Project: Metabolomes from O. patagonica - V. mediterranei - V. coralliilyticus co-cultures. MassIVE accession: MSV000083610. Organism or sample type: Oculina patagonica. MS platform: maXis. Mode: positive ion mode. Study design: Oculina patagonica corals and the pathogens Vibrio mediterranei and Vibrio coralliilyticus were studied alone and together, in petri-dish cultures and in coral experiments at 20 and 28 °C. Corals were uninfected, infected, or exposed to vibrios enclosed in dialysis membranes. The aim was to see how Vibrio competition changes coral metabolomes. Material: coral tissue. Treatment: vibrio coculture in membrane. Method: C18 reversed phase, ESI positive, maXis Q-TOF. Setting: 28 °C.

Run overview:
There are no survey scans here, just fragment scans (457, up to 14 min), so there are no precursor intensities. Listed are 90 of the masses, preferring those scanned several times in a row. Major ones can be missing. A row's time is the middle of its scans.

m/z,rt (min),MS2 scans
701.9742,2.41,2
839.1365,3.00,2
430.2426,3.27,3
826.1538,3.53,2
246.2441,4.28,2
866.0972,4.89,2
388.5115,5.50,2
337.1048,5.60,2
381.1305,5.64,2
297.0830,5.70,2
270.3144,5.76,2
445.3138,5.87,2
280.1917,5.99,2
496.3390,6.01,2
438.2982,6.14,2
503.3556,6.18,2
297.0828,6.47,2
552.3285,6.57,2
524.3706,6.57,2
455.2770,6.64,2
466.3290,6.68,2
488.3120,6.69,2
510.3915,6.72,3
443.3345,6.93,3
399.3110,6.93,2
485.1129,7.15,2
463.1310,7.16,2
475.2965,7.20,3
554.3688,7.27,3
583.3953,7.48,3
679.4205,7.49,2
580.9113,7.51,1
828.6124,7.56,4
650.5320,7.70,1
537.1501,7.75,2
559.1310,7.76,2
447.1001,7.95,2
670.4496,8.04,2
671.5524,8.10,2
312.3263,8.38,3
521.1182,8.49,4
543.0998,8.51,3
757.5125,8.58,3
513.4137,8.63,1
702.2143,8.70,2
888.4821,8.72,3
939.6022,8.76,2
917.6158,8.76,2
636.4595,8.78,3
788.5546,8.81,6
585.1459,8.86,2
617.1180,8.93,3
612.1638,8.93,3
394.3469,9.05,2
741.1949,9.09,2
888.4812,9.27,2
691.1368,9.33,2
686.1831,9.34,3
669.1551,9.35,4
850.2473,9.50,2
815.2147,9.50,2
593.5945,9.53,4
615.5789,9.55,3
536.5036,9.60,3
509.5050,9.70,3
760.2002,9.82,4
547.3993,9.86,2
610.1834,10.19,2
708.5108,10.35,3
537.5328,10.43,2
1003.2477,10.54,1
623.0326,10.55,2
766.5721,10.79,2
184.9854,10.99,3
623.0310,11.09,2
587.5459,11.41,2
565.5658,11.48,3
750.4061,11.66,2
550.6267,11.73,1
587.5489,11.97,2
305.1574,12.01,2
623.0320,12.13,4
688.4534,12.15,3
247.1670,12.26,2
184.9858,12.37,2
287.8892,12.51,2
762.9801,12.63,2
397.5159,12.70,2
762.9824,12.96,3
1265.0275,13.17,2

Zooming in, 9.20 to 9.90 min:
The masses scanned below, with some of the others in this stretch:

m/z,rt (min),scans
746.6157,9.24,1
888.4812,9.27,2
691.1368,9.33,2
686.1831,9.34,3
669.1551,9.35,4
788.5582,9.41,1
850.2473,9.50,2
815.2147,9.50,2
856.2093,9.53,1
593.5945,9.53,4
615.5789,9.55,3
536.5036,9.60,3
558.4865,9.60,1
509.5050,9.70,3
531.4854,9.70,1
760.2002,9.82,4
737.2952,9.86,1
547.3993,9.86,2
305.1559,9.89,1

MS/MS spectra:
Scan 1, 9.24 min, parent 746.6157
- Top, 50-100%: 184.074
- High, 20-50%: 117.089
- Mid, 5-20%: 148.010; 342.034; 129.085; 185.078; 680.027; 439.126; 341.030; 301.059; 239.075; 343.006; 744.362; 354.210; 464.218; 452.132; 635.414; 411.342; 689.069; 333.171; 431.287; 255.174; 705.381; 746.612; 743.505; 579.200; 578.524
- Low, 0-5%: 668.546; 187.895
Ion C41H85N3O6P+, likely [M+NH4]+ of C41H81N2O6P; structure open.

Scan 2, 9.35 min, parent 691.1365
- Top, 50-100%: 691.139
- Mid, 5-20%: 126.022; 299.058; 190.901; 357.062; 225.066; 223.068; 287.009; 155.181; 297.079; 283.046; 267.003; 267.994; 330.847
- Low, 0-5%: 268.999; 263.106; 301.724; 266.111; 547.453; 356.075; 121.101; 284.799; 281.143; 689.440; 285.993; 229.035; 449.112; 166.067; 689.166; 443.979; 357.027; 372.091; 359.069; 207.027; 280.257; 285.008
Fragments with one fitting formula: 121.101 C9H13+. Formula: undetermined. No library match.

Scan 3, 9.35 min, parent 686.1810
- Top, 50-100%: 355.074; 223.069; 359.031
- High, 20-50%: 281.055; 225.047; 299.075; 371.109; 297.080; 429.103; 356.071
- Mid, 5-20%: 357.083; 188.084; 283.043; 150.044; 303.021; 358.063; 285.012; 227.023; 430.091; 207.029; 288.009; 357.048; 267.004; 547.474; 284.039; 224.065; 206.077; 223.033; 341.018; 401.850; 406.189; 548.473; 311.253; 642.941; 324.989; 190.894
Reads as siloxane background ion. This scan alone may not settle the call.

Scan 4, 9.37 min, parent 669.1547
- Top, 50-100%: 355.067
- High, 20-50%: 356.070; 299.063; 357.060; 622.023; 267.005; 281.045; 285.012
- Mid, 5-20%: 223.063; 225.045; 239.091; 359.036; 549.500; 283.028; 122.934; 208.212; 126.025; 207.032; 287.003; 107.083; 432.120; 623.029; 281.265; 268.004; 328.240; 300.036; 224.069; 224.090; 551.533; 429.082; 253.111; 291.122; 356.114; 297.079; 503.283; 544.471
Reads as siloxane background ion. This scan alone may not settle the call.

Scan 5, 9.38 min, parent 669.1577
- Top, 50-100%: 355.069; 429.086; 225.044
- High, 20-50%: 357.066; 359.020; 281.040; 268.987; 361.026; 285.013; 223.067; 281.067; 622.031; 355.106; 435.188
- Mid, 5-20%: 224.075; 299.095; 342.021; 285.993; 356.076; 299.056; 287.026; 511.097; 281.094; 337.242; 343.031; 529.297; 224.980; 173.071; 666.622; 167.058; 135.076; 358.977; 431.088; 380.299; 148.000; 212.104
Reads as siloxane background ion. This scan alone may not settle the call.

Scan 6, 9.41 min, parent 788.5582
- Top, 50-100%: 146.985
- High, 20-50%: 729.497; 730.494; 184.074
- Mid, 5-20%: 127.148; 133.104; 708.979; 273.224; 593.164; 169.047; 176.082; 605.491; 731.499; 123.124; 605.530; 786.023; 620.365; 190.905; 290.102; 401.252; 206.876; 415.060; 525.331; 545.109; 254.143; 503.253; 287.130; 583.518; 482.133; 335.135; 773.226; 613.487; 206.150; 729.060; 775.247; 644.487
A weak lead: PC 38:6, C46H80NO8P, [M+H-H2O]+.
Peak assignments: 127.148 = C9H19+ | 146.985 = C4H4O4P+ | 184.074 = C5H15NO4P+ | 503.253 = C28H40O6P+ | 525.331 = C29H50O6P+

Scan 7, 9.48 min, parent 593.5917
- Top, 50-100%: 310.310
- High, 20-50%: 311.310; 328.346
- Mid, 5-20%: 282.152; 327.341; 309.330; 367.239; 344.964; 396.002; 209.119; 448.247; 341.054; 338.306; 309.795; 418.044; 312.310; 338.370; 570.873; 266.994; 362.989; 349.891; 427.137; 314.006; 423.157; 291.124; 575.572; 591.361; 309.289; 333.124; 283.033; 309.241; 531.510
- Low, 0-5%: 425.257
Ion formula probably C38H77N2O2+. This scan alone may not settle the call. Much of the strong signal is not assigned to this ion.

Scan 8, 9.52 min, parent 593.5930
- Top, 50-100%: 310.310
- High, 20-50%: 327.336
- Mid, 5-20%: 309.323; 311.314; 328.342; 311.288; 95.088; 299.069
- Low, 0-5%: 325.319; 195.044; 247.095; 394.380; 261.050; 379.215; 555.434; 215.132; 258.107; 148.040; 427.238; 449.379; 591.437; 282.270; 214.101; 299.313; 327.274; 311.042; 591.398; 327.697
Ion C38H77N2O2+, likely [M+H]+ of C38H76N2O2; structure open. This scan alone may not settle the call.
Peak assignments: 310.310 = C20H40NO+ | 327.336 = C20H43N2O+
Candidates for C38H76N2O2 [M+H]+, with the chance of each: CCCCCCCCCCCCCCCCCC(=O)NCCNC(=O)CCCCCCCCCCCCCCCCC: 30% | CC(C)CCCCCCCCCCCCCCC(=O)NCCNC(=O)CCCCCCCCCCCCCCC(C)C: 5% | not listed: 65%

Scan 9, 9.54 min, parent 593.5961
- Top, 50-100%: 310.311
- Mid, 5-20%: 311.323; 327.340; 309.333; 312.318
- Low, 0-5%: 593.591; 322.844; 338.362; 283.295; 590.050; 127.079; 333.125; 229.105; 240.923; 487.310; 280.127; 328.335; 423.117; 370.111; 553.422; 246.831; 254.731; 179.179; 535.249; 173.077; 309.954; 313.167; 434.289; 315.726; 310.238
Ion C38H77N2O2+, likely [M+H]+ of C38H76N2O2; structure open. This scan alone may not settle the call.
Peak assignments: 310.311 = C20H40NO+ | 327.340 = C20H43N2O+
Candidates for C38H76N2O2 [M+H]+, with the chance of each: CCCCCCCCCCCCCCCCCC(=O)NCCNC(=O)CCCCCCCCCCCCCCCCC: 36% | CC(C)CCCCCCCCCCCCCCC(=O)NCCNC(=O)CCCCCCCCCCCCCCC(C)C: 5% | not listed: 59%

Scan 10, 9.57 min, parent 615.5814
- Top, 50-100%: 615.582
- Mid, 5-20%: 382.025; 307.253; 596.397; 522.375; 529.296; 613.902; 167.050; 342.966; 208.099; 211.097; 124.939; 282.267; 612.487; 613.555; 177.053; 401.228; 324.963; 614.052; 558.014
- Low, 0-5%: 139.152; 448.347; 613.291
Elutes with scan 8, and the two masses fit one molecule, C38H76N2O2, as [M+H]+ there and [M+Na]+ here. The ion is then C38H76N2NaO2+.

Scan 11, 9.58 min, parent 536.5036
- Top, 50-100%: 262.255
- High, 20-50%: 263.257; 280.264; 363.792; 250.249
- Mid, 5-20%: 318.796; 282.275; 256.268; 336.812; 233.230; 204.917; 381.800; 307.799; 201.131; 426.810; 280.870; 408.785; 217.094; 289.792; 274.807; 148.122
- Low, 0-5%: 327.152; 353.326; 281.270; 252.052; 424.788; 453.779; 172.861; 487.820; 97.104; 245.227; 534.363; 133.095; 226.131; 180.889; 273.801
A weak lead: Cer 34:2;O2, C34H65NO3, [M+H]+.
Peak assignments: 245.227 = C18H29+ | 262.255 = C18H32N+ | 280.264 = C18H34NO+

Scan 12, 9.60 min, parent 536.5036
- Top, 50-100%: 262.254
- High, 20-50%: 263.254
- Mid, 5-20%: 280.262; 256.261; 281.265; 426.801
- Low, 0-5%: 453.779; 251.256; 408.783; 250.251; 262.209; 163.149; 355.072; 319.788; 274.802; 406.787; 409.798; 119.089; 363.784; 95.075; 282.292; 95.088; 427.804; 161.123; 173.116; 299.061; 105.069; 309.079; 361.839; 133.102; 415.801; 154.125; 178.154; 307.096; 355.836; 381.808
Ion C34H66NO3+, likely [M+H]+ of C34H65NO3; structure open. This scan alone may not settle the call.
Peak assignments: 250.251 = C17H32N+ | 262.254 = C18H32N+ | 280.262 = C18H34NO+

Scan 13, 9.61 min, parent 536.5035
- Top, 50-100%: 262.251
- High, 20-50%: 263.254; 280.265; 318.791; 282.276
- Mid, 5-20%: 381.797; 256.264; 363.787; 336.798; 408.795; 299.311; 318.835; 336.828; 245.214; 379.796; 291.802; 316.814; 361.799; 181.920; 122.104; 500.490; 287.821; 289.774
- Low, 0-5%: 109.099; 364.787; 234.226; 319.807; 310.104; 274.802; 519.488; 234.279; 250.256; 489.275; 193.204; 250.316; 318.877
Ion formula probably C34H66NO3+.

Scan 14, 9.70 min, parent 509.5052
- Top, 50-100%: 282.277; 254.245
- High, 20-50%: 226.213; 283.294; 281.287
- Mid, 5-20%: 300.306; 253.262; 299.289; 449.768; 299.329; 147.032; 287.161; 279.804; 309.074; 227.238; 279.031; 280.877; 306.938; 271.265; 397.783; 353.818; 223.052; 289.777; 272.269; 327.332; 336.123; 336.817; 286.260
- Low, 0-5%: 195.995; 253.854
Composition C32H65N2O2+; not identified further. This scan alone may not settle the call. Much of the strong signal is not assigned to this ion.

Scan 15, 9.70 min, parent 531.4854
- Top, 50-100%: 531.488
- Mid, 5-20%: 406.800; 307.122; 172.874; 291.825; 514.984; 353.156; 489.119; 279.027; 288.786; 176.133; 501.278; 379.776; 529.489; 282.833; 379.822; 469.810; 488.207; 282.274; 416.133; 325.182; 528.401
Composition C32H64N2NaO2+; not identified further. Another ion of the same compound would help confirm this. Much of the strong signal is not assigned to this ion.

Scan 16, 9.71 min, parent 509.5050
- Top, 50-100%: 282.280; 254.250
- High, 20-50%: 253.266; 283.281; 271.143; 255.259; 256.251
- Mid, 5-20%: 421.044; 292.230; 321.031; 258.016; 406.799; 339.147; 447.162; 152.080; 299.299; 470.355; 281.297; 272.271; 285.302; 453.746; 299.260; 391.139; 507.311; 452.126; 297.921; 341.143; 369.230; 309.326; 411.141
Composition C32H65N2O2+; not identified further. This scan alone may not settle the call.

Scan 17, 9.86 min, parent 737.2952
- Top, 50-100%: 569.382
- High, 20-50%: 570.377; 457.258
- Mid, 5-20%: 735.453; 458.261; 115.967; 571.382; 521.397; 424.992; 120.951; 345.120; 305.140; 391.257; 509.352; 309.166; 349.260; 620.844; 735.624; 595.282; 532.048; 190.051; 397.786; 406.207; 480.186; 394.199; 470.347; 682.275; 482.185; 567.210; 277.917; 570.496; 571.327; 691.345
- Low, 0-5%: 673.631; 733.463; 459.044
Formula: undetermined. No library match.

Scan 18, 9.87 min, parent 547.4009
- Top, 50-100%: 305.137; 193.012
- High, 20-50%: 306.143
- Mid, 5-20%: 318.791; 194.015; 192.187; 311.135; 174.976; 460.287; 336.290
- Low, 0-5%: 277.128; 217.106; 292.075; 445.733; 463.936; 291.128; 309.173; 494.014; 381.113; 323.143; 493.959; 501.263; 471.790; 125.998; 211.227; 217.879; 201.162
Ion C33H55O6+, likely [M+H]+ of C33H54O6; structure open.
Peak assignments: 193.012 = C9H5O5+ | 217.106 = C10H17O5+ | 305.137 = C17H21O5+
Candidates for C33H54O6 [M+H]+, with the chance of each: Tris(2-ethylhexyl)trimellitate, CCCCC(CC)COC(=O)c1ccc(C(=O)OCC(CC)CCCC)c(C(=O)OCC(CC)CCCC)c1: 27% | trioctyl benzene-1,2,4-tricarboxylate, CCCCCCCCOC(=O)c1ccc(C(=O)OCCCCCCCC)c(C(=O)OCCCCCCCC)c1: 19% | tris(6-methylheptyl) benzene-1,2,4-tricarboxylate, CC(C)CCCCCOC(=O)c1ccc(C(=O)OCCCCCC(C)C)c(C(=O)OCCCCCC(C)C)c1: 5% | trioctan-2-yl benzene-1,2,4-tricarboxylate, CCCCCCC(C)OC(=O)c1ccc(C(=O)OC(C)CCCCCC)c(C(=O)OC(C)CCCCCC)c1: 4% | not listed: 45%

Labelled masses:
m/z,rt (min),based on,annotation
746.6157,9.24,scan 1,probably C41H81N2O6P [M+NH4]+
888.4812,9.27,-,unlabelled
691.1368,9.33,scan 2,unlabelled
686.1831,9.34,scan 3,probably a siloxane background ion
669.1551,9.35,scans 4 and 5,probably a siloxane background ion
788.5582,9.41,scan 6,"tentatively PC 38:6, C46H80NO8P [M+H-H2O]+"
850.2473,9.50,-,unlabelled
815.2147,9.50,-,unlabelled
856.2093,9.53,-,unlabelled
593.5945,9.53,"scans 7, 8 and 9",probably C38H76N2O2 [M+H]+
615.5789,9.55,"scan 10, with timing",probably [M+Na]+ of the molecule that gives 593.5945 (C38H76N2O2)
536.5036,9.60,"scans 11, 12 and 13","tentatively Cer 34:2;O2, C34H65NO3 [M+H]+"
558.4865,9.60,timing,probably [M+Na]+ of the molecule that gives 536.5036 (tentatively Cer 34:2;O2)
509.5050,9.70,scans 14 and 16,probably C32H65N2O2+ (the spectrum may be mixed)
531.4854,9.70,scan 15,probably C32H64N2NaO2+ (the spectrum may be mixed)
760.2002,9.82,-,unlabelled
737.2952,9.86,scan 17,unlabelled
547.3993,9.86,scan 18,probably C33H54O6 [M+H]+
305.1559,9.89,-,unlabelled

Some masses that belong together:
- At 9.53 min, 2 masses probably come from one molecule, C38H76N2O2: 593.5945 [M+H]+ and 615.5789 [M+Na]+.
- At 9.60 min, 2 masses probably come from one molecule, tentatively Cer 34:2;O2 (C34H65NO3): 536.5036 [M+H]+ and 558.4865 [M+Na]+.